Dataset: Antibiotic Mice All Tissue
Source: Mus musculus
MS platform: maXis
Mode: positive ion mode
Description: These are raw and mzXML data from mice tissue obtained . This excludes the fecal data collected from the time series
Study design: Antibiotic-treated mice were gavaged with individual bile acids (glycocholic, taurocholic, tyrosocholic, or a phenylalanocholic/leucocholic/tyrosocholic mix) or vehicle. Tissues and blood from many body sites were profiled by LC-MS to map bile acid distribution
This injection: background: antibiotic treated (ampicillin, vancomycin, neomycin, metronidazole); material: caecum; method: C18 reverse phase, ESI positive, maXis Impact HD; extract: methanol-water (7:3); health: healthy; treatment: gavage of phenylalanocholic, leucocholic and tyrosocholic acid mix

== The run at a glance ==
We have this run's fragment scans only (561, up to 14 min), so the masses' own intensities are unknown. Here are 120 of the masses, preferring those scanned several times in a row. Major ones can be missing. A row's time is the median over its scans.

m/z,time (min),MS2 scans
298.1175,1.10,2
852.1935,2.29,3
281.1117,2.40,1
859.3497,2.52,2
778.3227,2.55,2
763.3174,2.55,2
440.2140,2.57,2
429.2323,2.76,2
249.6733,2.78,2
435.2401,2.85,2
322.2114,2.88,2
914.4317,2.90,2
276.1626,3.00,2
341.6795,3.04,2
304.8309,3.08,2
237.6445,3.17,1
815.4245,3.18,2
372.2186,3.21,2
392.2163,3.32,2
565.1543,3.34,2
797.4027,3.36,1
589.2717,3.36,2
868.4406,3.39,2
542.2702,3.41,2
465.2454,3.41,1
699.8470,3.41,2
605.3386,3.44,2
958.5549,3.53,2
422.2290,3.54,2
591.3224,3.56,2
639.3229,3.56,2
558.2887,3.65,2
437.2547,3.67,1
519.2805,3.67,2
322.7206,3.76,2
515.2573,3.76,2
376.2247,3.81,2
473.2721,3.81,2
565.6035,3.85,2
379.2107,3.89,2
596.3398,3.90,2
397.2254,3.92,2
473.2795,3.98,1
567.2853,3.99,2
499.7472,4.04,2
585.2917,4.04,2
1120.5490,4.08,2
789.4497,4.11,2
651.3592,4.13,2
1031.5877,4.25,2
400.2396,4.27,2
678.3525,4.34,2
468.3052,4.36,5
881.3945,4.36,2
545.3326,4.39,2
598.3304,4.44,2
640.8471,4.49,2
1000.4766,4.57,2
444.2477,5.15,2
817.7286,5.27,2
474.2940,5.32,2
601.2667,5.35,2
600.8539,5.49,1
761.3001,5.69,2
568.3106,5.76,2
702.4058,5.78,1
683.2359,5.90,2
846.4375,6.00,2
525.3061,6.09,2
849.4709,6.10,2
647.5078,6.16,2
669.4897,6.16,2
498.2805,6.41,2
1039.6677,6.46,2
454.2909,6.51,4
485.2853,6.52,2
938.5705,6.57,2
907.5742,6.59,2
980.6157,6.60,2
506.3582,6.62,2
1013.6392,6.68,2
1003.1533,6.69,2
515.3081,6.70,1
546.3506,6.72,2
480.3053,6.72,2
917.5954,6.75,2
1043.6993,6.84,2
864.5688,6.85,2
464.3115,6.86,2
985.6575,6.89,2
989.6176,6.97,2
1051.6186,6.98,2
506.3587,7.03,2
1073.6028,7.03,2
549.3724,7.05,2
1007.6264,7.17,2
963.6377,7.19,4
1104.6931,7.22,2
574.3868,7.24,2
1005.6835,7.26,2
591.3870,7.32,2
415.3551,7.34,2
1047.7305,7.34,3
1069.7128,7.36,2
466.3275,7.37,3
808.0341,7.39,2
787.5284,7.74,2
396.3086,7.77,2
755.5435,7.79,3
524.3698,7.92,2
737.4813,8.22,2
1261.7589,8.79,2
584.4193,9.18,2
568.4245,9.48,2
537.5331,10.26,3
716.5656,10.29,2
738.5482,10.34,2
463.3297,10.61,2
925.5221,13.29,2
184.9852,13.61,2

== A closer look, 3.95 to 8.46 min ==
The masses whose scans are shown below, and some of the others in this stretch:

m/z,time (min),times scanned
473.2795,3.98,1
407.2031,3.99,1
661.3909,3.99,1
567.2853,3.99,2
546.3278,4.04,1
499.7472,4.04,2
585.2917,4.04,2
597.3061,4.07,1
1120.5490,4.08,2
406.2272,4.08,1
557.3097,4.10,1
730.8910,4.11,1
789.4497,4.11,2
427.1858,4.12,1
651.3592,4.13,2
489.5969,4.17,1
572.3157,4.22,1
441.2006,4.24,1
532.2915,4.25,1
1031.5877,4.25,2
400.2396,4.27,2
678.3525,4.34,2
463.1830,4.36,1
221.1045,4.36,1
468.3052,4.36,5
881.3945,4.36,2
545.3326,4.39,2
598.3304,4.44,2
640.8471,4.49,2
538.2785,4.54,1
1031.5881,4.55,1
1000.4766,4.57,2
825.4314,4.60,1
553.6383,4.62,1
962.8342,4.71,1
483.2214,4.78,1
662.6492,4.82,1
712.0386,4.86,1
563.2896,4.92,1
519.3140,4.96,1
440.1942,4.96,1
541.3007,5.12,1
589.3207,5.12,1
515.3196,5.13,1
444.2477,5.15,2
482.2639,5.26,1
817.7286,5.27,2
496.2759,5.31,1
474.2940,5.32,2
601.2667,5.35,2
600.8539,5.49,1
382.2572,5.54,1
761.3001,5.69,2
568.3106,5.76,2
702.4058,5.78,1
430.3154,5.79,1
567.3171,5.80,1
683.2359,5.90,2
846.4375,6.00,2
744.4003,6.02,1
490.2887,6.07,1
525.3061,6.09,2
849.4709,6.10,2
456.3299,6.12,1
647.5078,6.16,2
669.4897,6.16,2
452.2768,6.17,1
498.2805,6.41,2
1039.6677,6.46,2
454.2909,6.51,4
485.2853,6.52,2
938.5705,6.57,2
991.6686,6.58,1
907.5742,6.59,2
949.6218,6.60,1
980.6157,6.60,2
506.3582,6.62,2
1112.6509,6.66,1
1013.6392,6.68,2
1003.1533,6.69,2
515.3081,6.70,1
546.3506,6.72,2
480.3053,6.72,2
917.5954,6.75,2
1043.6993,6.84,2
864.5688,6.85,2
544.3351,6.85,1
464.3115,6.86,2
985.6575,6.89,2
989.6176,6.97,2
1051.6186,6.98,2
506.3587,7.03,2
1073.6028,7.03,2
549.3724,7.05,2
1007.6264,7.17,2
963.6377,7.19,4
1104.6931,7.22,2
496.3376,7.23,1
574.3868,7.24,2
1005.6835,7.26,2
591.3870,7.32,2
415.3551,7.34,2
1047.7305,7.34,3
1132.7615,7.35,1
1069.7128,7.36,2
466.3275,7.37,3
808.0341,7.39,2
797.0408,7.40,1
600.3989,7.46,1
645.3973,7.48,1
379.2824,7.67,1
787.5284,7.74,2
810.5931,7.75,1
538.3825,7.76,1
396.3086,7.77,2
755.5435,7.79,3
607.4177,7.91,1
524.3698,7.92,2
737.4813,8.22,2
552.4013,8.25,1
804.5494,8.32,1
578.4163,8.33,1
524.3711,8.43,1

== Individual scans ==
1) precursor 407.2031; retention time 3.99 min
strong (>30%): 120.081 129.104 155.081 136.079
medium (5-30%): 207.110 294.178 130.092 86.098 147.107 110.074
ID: Fragments with one fitting formula: 120.081 C8H10N+. Often a marker: 120.081 (phenylalanine immonium); isomers are possible.

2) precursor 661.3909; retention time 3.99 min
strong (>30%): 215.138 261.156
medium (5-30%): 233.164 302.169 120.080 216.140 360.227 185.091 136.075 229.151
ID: Likely formula C33H52N6O8 ([M+H]+, ion C33H53N6O8+). (p = 0.95). Likely class: Polypeptides.
Assigned peaks:
  360.227 C20H30N3O3+
  302.169 C11H22N6O4+•
  261.156 C10H21N4O4+
  233.164 C14H21N2O+
  136.075 C8H10NO+
  120.080 C8H10N+
Ranked candidates for C33H52N6O8 [M+H]+:
  CC(C)CC(NC(=O)C(N)Cc1ccccc1)C(=O)NC(C(=O)NC(CO)C(=O)N1CCCC1C(=O)NC(C(=O)O)C(C)C)C(C)C (in silico): 0.09
  CCC(C)C(NC(=O)C(N)Cc1ccccc1)C(=O)NC(C(=O)NC(CO)C(=O)N1CCCC1C(=O)NC(C(=O)O)C(C)C)C(C)C (in silico): 0.05
  something else: 0.86

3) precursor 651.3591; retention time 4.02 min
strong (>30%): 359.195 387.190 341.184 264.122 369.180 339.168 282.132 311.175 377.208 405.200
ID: Likely formula C32H50N4O10 ([M+H]+, ion C32H51N4O10+). (p = 0.94). Likely class: Carboxylic acids and derivatives.
Assigned peaks:
  387.190 C21H27N2O5+
  377.208 C20H29N2O5+
  369.180 C21H25N2O4+
  359.195 C20H27N2O4+
  339.168 C20H23N2O3+
  311.175 C19H23N2O2+
  264.122 C14H18NO4+
Ranked candidates for C32H50N4O10 [M+H]+:
  CC(C)CC(NC(=O)C(Cc1ccccc1)NCC(=O)C(O)C(O)C(O)CO)C(=O)NC(CC(C)C)C(=O)N1CCCC1C(=O)O (in silico): 0.18
  something else: 0.82

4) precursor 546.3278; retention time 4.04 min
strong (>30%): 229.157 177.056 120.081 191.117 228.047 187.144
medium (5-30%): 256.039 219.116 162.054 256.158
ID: Likely formula C28H43N5O6 ([M+H]+, ion C28H44N5O6+). A better scan would help confirm this. (p = 0.71).
Assigned peaks:
  256.158 C16H20N2O+•
  229.157 C16H21O+
  219.116 C17H15+
  191.117 C11H15N2O+
  187.144 C9H19N2O2+
  162.054 C9H8NO2+
  120.081 C8H10N+

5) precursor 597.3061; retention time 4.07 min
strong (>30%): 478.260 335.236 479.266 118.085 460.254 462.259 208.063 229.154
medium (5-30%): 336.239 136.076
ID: Fragments with one fitting formula: 136.076 C8H10NO+, 118.085 C5H12NO2+. Often a marker: 136.076 (tyrosine immonium); isomers are possible.

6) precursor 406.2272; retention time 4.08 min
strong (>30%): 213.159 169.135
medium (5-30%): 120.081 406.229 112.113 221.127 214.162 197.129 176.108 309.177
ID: Fragments with one fitting formula: 120.081 C8H10N+. Often a marker: 120.081 (phenylalanine immonium); isomers are possible.

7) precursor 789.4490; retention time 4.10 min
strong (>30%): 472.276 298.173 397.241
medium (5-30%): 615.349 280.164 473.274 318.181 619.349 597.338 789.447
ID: Likely formula C38H60N8O10 ([M+H]+, ion C38H61N8O10+). (p = 0.94). Likely class: Polypeptides.
Assigned peaks:
  789.447 C38H61N8O10+ (precursor)
  472.276 C21H38N5O7+
  318.181 C17H24N3O3+

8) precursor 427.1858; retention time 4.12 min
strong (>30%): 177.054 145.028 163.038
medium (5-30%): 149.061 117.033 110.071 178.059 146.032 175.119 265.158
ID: Likely formula C23H26N2O6 ([M+H]+, ion C23H27N2O6+). (p = 0.95).
Assigned peaks:
  265.158 C19H21O+
  177.054 C10H9O3+
  163.038 C9H7O3+
  145.028 C9H5O2+
  117.033 C8H5O+
Ranked candidates for C23H26N2O6 [M+H]+:
  COc1cc(C=CC(=O)NCCCCNC(=O)C=Cc2ccc(O)c(O)c2)ccc1O (in silico): 0.20
  something else: 0.80

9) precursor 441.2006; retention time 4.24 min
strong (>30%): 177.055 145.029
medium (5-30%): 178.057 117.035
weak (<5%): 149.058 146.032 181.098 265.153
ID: Formula C24H28N2O6, ion [M+H]+. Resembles Diferuloyl putrescine (COc1cc(C=CC(=O)NCCCCNC(=O)C=Cc2ccc(O)c(OC)c2)ccc1O) but not peak for peak; possibly an isomer.
Assigned peaks:
  177.055 C10H9O3+
  145.029 C9H5O2+

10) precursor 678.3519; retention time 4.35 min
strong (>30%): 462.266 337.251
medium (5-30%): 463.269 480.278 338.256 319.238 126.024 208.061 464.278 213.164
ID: Likely formula C32H55NO12S ([M+H]+, ion C32H56NO12S+). (p = 0.92).
Assigned peaks:
  464.278 C29H38NO4+
  337.251 C24H33O+
  213.164 C16H21+
  208.061 C10H10NO4+
Ranked candidates for C32H55NO12S [M+H]+:
  CC(CCC(=O)NCCS(=O)(=O)O)C1CCC2C3C(O)CC4CC(OC5OC(CO)C(O)C(O)C5O)CCC4(C)C3CC(O)C12C: 0.43
  something else: 0.57

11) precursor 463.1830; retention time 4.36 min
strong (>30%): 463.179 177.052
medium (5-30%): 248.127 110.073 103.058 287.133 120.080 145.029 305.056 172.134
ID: Fragments with one fitting formula: 172.134 C9H18NO2+, 120.080 C8H10N+. Often a marker: 120.080 (phenylalanine immonium); isomers are possible.

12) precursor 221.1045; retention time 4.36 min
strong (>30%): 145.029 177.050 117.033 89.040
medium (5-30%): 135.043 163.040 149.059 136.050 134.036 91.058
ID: Likely calcium adduct ion: CaC6H19N3O3+. (p = 0.62)

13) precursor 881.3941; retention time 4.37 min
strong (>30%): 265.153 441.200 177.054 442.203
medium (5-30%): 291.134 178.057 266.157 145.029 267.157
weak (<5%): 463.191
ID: Ion formula C48H57N4O12+; adduct and structure open. (p = 0.97).
Assigned peaks:
  291.134 C15H19N2O4+
  265.153 C14H21N2O3+
  177.054 C10H9O3+

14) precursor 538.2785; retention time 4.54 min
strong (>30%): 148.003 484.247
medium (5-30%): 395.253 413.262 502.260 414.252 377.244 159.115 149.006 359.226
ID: Taurocholic acid, CC(CCC(=O)NCCS(=O)(=O)O)C1CCC2C3C(O)CC4CC(O)CCC4(C)C3CC(O)C12C or a close isomer (C26H45NO7S, [M+Na]+). (p = 0.91). Likely class: Steroids and steroid derivatives.
Assigned peaks:
  414.252 C18H40NO7S+
  359.226 C19H35O4S+
Ranked candidates for C26H45NO7S [M+Na]+:
  Taurocholic acid, CC(CCC(=O)NCCS(=O)(=O)O)C1CCC2C3C(O)CC4CC(O)CCC4(C)C3CC(O)C12C: 0.20
  CC(CCC(=O)NCCS(=O)(=O)O)C1CCC2C3C(O)CC4CC(O)CCC4(C)C3(O)CCC12C: 0.07
  CC(CCC(=O)NCCS(=O)(=O)O)C1CCC2(O)C3C(O)CC4CC(O)CCC4(C)C3CCC12C: 0.07
  CC(CCC(=O)NCCS(=O)(=O)O)C1CCC2C3C(O)CC4CC(O)CCC4(C)C3C(O)CC12C: 0.07
  CC(CCC(=O)NCCS(=O)(=O)O)C1CCC2C3CC(O)C4CC(O)CCC4(C)C3CC(O)C12C: 0.06
  something else: 0.53

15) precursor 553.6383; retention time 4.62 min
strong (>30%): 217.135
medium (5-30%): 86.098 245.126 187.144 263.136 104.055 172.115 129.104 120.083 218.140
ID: Unassigned.

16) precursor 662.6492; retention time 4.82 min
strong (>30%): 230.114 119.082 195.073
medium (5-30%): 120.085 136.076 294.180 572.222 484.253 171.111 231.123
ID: Fragments with one fitting formula: 136.076 C8H10NO+, 119.082 C4H11N2O2+. Often a marker: 136.076 (tyrosine immonium); isomers are possible.

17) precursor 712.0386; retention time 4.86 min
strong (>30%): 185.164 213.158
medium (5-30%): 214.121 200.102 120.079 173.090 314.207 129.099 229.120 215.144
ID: Unassigned.

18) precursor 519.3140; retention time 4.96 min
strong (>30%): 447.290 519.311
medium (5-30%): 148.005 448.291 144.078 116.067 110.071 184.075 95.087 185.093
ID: Unassigned.

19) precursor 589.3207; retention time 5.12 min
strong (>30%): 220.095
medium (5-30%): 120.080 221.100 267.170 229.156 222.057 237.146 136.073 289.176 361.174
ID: Fragments with one fitting formula: 120.080 C8H10N+.

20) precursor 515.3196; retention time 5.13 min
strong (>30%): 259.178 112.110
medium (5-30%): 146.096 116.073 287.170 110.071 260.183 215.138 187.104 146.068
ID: Tentative composition C28H43N4O5+. A better scan would help confirm this. (p = 0.78).
Assigned peaks:
  287.170 C12H23N4O4+
  215.138 C10H19N2O3+
  146.096 C10H12N+
  110.071 C5H8N3+
Ranked candidates for C28H42N4O5 [M+H]+:
  CC(C)CC1NCCN(C(Cc2ccccc2)C(=O)N2CCC(CC(N)=O)C2C(=O)OC(C)(C)C)C1=O: 0.11
  something else: 0.89

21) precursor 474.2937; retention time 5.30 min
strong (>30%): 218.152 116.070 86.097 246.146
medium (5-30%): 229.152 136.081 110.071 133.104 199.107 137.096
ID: Tentative composition C26H40N3O5+. A better scan would help confirm this. (p = 0.83).
Assigned peaks:
  246.146 C10H20N3O4+
  199.107 C9H15N2O3+
  137.096 C9H13O+
  116.070 C5H10NO2+
  110.071 C5H8N3+
  86.097 C5H12N+

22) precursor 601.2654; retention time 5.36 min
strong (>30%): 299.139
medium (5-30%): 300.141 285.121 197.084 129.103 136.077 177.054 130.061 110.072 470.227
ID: Likely formula C33H36N4O7 ([M+H]+, ion C33H37N4O7+). (p = 0.82). Likely class: Tetrapyrroles and derivatives. A better scan would help confirm this.
Assigned peaks:
  470.227 C25H32N3O6+
  299.139 C17H19N2O3+
  197.084 C13H11NO+•
  177.054 C10H9O3+
  130.061 C4H8N3O2+
  129.103 C6H13N2O+
  110.072 C5H8N3+

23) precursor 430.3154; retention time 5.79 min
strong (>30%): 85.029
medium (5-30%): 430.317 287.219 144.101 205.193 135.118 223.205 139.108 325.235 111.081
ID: Lipid: CAR 16:1;O2 (C23H43NO6, [M+H]+).
Assigned peaks:
  430.317 C23H44NO6+ (precursor)
  325.235 C19H33O4+
  223.205 C15H27O+
  144.101 C7H14NO2+
  111.081 C7H11O+
  85.029 C4H5O2+

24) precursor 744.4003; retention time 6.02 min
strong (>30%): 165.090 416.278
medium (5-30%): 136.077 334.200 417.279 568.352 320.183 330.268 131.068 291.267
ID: Tentative composition C37H62NO12S+. A better scan would help confirm this.

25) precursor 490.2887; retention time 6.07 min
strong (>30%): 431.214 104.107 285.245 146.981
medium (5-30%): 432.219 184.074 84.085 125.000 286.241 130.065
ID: A weak lead: LPC 14:0, C22H46NO7P, [M+Na]+. (p = 0.66).
Assigned peaks:
  431.214 C19H37NaO7P+ (C3H9N lost)
  285.245 C20H31N+•
  146.981 C2H5NaO4P+
  130.065 C9H8N+
  104.107 C5H14NO+

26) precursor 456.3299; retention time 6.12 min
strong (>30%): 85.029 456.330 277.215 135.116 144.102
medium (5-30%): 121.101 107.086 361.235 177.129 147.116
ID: acylcarnitine; CAR 18:2;O2; C25H45NO6; [M+H]+. The places of the oxygens and of any double bond are not determined.
Assigned peaks:
  456.330 C25H46NO6+ (precursor)
  361.235 C22H33O4+
  277.215 C18H29O2+
  147.116 C11H15+
  144.102 C7H14NO2+
  135.116 C10H15+
  121.101 C9H13+
  107.086 C8H11+
  85.029 C4H5O2+

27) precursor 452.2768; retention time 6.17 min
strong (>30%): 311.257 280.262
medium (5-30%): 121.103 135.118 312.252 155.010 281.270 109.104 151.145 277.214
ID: Fragments are those of a lysophosphatidylethanolamine. Mass fits LPE 16:1, C21H42NO7P, as [M+H]+.
Assigned peaks:
  312.252 C18H34NO3+
  311.257 C19H35O3+
  280.262 C18H34NO+
  155.010 C3H8O5P+

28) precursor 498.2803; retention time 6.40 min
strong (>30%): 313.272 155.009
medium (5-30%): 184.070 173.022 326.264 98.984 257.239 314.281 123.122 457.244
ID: Ion formula C22H45NO9P+; adduct and structure open. (p = 1.00). Likely class: Glycerophospholipids.
Assigned peaks:
  313.272 C19H37O3+
  98.984 H4O4P+

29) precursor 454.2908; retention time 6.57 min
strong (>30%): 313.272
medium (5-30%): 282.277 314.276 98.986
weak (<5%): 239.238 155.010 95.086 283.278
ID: LPE 16:0, C21H44NO7P, [M+H]+; lysophosphatidylethanolamine by its class-specific fragments. Branching and the place of the chain on the backbone are not determined.
Assigned peaks:
  313.272 C19H37O3+
  155.010 C3H8O5P+

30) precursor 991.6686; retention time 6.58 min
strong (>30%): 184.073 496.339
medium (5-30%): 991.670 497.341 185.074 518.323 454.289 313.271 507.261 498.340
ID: Ion formula C48H101N2O14P2+; adduct and structure open. (p = 0.98). Likely class: Glycerophospholipids.
Assigned peaks:
  991.670 C48H101N2O14P2+ (precursor)
  184.073 C5H15NO4P+

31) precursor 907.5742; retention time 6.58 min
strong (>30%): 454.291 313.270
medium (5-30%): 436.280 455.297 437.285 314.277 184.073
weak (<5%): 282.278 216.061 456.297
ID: Appears at about the same time as scan 29, and the two masses fit one molecule, C21H44NO7P, as [M+H]+ there and [2M+H]+ here. That would make the ion C42H89N2O14P2+.
Assigned peaks:
  454.291 C21H45NO7P+
  436.280 C21H43NO6P+
  282.278 C18H36NO+
  184.073 C5H15NO4P+

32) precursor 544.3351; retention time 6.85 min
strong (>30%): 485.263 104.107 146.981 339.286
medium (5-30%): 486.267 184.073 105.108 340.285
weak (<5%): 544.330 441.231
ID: Ion formula C26H52NNaO7P+; adduct and structure open. (p = 1.00). Likely class: Glycerophospholipids.
Assigned peaks:
  485.263 C23H43NaO7P+ (C3H9N lost)
  340.285 C20H38NO3+
  339.286 C19H40NaO3+
  146.981 C2H5NaO4P+
  104.107 C5H14NO+

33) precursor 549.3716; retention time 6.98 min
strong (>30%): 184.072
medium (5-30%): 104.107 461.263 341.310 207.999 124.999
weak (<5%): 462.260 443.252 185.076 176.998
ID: A weak lead: LPC 20:2, C28H54NO7P, [M+H]+. The selected precursor is its M+1 isotope peak. (p = 0.68)

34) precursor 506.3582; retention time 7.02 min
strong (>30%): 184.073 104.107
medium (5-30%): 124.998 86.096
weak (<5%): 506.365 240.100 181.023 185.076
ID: Ion formula C26H53NO6P+; adduct and structure open. (p = 1.00).
Assigned peaks:
  506.365 C26H53NO6P+ (precursor)
  184.073 C5H15NO4P+
  104.107 C5H14NO+
  86.096 C5H12N+

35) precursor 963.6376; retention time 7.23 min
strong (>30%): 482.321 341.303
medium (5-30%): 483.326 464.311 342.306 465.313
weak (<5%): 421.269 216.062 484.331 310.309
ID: Ion formula C46H97N2O14P2+; adduct and structure open. (p = 0.95). Likely class: Glycerophospholipids.
Assigned peaks:
  464.311 C23H47NO6P+
  341.303 C21H41O3+

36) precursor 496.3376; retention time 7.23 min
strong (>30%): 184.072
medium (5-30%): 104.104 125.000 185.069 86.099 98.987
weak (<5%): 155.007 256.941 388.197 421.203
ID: Ion formula C24H51NO7P+; adduct and structure open. (p = 0.99). Likely class: Glycerophospholipids.
Assigned peaks:
  184.072 C5H15NO4P+
  125.000 C2H6O4P+

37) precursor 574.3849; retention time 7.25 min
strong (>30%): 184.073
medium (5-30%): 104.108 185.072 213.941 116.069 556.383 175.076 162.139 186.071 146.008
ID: lysophosphatidylcholine; LPC 22:3; C30H56NO7P; [M+H]+. Double-bond position and branching are not determined.
Assigned peaks:
  184.073 C5H15NO4P+
  175.076 C11H11O2+

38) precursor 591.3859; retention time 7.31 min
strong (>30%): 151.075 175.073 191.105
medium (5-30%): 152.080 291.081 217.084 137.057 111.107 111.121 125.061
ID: Tentative composition C34H55O8+. A better scan would help confirm this.

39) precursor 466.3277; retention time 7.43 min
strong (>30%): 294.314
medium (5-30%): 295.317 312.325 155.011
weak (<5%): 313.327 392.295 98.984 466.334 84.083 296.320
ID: Likely formula C23H48NO6P ([M+H]+, ion C23H49NO6P+). (p = 0.98). Likely class: Glycerophospholipids.
Assigned peaks:
  466.334 C23H49NO6P+ (precursor)
  312.325 C20H42NO+
  294.314 C20H40N+
  155.011 C3H8O5P+
Ranked candidates for C23H48NO6P [M+H]+:
  CCCCCCCCC=CCCCCCCCCNCCOP(=O)(O)OCC(O)CO (in silico): 0.09
  something else: 0.91

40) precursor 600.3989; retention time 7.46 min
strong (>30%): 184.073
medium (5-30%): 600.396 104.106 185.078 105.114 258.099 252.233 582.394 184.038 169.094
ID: [M+H]+ of LPC 24:4, C32H58NO7P (rule-based lipid annotation). Double-bond position and branching are not determined.
Assigned peaks:
  600.396 C32H59NO7P+ (precursor)
  582.394 C32H57NO6P+ (H2O lost)
  252.233 C16H30NO+
  184.073 C5H15NO4P+
  184.038 C11H6NO2+
  104.106 C5H14NO+

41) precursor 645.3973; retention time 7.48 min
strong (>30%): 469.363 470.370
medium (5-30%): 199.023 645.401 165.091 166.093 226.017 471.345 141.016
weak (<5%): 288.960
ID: Likely formula C35H58O9 ([M+Na]+, ion C35H58NaO9+). (p = 0.91).
Assigned peaks:
  645.401 C35H58NaO9+ (precursor)
  470.370 C29H51NaO3+•
  469.363 C29H50NaO3+
  199.023 C8H7O6+
  165.091 C10H13O2+
  141.016 C4H6NaO4+

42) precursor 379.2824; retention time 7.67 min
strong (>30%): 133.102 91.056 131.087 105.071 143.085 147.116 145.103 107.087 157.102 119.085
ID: Ion formula C23H39O4+; adduct and structure open. A better scan would help confirm this.

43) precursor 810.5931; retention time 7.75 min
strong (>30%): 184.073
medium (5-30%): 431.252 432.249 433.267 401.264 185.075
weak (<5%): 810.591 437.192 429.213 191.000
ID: Lipid: PC 38:4 (C46H84NO8P, [M+H]+).
Assigned peaks:
  810.591 C46H85NO8P+ (precursor)
  432.249 C21H39NO6P+
  401.264 C18H42O7P+
  184.073 C5H15NO4P+

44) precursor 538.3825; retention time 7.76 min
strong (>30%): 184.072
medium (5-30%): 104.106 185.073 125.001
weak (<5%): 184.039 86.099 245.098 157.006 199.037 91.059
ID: [M+H]+ of LPC 19:0, C27H56NO7P (rule-based lipid annotation).
Assigned peaks:
  104.106 C5H14NO+

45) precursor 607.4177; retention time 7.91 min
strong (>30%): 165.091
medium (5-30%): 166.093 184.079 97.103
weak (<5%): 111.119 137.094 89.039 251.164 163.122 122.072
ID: Ion formula C35H59O8+; adduct and structure open. (p = 0.96). Likely class: Prenol lipids.
Assigned peaks:
  251.164 C15H23O3+
  165.091 C10H13O2+
  89.039 C7H5+

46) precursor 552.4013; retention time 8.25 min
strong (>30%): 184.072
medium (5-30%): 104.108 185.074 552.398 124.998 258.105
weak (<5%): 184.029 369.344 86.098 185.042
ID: lysophosphatidylcholine; LPC 20:0; C28H58NO7P; [M+H]+. The spectrum gives chain length, not branching or attachment site.
Assigned peaks:
  552.398 C28H59NO7P+ (precursor)
  104.108 C5H14NO+

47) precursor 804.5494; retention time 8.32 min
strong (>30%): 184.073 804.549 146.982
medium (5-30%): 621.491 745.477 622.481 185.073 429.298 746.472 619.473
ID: Ion formula C44H80NNaO8P+; adduct and structure open. (p = 0.98). Likely class: Glycerophospholipids.
Assigned peaks:
  804.549 C44H80NNaO8P+ (precursor)
  746.472 C40H70NNaO8P+ (C4H10 lost)
  745.477 C41H71NaO8P+ (C3H9N lost)
  619.473 C41H63O4+
  146.982 C2H5NaO4P+

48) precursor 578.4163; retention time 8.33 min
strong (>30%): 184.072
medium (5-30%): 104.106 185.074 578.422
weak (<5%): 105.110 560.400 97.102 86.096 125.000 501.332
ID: LPC 22:1, C30H60NO7P, [M+H]+; lysophosphatidylcholine by its class-specific fragments. The chain is known only by its carbons and double bonds.
Assigned peaks:
  578.422 C30H61NO7P+ (precursor)
  184.072 C5H15NO4P+
  104.106 C5H14NO+
  97.102 C7H13+

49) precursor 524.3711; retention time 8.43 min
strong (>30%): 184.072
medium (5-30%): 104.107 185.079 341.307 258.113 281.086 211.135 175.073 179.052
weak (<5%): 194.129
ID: lysophosphatidylcholine; LPC 18:0; C26H54NO7P; [M+H]+. Branching and the place of the chain on the backbone are not determined.
Assigned peaks:
  184.072 C5H15NO4P+
  104.107 C5H14NO+

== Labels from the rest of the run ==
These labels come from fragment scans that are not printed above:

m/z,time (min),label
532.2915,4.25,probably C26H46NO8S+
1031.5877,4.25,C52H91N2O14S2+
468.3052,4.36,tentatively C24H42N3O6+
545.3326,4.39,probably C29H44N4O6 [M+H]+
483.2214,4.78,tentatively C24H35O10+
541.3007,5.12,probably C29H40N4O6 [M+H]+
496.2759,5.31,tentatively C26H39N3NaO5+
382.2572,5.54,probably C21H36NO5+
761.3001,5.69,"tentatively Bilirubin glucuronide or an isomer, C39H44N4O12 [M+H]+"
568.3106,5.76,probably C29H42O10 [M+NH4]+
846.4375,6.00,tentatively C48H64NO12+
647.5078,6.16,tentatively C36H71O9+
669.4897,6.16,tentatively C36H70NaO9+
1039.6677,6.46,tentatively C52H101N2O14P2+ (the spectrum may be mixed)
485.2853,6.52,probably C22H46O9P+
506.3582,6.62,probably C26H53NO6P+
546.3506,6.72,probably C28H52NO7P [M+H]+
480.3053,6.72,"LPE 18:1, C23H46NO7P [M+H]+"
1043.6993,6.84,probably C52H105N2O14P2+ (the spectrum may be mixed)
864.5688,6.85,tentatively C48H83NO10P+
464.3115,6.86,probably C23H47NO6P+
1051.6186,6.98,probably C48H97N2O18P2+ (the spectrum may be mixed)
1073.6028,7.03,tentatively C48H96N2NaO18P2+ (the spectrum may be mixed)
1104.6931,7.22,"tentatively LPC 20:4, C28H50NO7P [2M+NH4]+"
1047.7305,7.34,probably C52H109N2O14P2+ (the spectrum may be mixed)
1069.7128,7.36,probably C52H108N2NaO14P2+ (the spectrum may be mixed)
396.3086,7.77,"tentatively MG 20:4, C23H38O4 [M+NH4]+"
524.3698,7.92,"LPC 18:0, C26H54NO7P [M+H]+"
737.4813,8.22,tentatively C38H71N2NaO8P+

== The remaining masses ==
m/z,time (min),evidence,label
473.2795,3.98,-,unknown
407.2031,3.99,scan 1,unknown
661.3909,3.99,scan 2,probably C33H52N6O8 [M+H]+
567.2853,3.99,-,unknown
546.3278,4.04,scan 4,probably C28H43N5O6 [M+H]+
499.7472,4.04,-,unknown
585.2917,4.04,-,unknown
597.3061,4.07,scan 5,unknown
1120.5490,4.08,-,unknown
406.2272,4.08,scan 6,unknown
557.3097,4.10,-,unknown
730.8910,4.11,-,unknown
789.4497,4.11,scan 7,probably C38H60N8O10 [M+H]+
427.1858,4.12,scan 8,probably C23H26N2O6 [M+H]+
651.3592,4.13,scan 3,probably C32H50N4O10 [M+H]+
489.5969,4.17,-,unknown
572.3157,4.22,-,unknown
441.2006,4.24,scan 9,"tentatively Diferuloyl putrescine or an isomer, C24H28N2O6 [M+H]+"
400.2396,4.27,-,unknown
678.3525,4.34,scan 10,probably C32H55NO12S [M+H]+
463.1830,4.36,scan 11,unknown
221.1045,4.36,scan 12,probably a calcium adduct ion
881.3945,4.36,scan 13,C48H57N4O12+
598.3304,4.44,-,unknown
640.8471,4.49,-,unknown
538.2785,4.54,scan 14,"Taurocholic acid or an isomer, C26H45NO7S [M+Na]+"
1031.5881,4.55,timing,probably [2M+H]+ of the molecule that gives 538.2785 (Taurocholic acid or an isomer)
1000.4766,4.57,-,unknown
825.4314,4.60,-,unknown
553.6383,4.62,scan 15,unknown
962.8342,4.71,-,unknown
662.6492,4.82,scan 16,unknown
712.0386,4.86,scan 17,unknown
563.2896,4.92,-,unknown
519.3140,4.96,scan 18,unknown
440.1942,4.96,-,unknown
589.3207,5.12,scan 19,unknown
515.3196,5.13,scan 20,tentatively C28H43N4O5+
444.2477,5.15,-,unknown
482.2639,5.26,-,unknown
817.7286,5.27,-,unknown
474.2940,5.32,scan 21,tentatively C26H40N3O5+
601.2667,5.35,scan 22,probably C33H36N4O7 [M+H]+
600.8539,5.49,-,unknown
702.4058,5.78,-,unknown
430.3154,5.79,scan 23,"CAR 16:1;O2, C23H43NO6 [M+H]+"
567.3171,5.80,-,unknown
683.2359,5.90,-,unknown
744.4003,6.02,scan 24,tentatively C37H62NO12S+
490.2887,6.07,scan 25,"tentatively LPC 14:0, C22H46NO7P [M+Na]+"
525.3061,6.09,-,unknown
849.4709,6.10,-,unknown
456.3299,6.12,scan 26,"CAR 18:2;O2, C25H45NO6 [M+H]+"
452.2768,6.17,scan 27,"LPE 16:1, C21H42NO7P [M+H]+"
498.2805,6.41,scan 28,C22H45NO9P+
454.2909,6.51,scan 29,"LPE 16:0, C21H44NO7P [M+H]+"
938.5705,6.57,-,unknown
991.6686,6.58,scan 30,C48H101N2O14P2+
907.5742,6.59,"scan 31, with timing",probably [2M+H]+ of the molecule that gives 454.2909 (LPE 16:0)
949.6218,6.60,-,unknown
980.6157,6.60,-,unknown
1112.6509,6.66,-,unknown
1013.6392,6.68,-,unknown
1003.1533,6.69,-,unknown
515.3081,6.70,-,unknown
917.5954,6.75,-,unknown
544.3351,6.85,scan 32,C26H52NNaO7P+
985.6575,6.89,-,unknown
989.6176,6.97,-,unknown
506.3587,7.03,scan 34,C26H53NO6P+
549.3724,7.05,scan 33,perhaps an isotope peak of C28H55NO7P+
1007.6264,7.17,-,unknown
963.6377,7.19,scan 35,C46H97N2O14P2+
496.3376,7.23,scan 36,C24H51NO7P+
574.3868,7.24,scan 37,"LPC 22:3, C30H56NO7P [M+H]+"
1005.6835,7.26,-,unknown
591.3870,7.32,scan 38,tentatively C34H55O8+
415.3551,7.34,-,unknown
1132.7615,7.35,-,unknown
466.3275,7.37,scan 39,probably C23H48NO6P [M+H]+
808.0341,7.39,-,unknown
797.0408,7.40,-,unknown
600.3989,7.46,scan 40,"LPC 24:4, C32H58NO7P [M+H]+"
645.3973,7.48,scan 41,probably C35H58O9 [M+Na]+
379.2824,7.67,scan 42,probably C23H39O4+
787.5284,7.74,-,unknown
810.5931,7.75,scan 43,"PC 38:4, C46H84NO8P [M+H]+"
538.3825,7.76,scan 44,"LPC 19:0, C27H56NO7P [M+H]+"
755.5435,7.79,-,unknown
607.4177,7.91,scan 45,C35H59O8+
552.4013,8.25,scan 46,"LPC 20:0, C28H58NO7P [M+H]+"
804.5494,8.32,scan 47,C44H80NNaO8P+
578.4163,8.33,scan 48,"LPC 22:1, C30H60NO7P [M+H]+"
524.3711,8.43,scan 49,"LPC 18:0, C26H54NO7P [M+H]+"

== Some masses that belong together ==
- At 4.54 min, 2 masses probably come from one molecule, Taurocholic acid or an isomer (C26H45NO7S): 538.2785 [M+Na]+ and 1031.5881 [2M+H]+.
- At 6.51 min, 2 masses probably come from one molecule, LPE 16:0 (C21H44NO7P): 454.2909 [M+H]+ and 907.5742 [2M+H]+.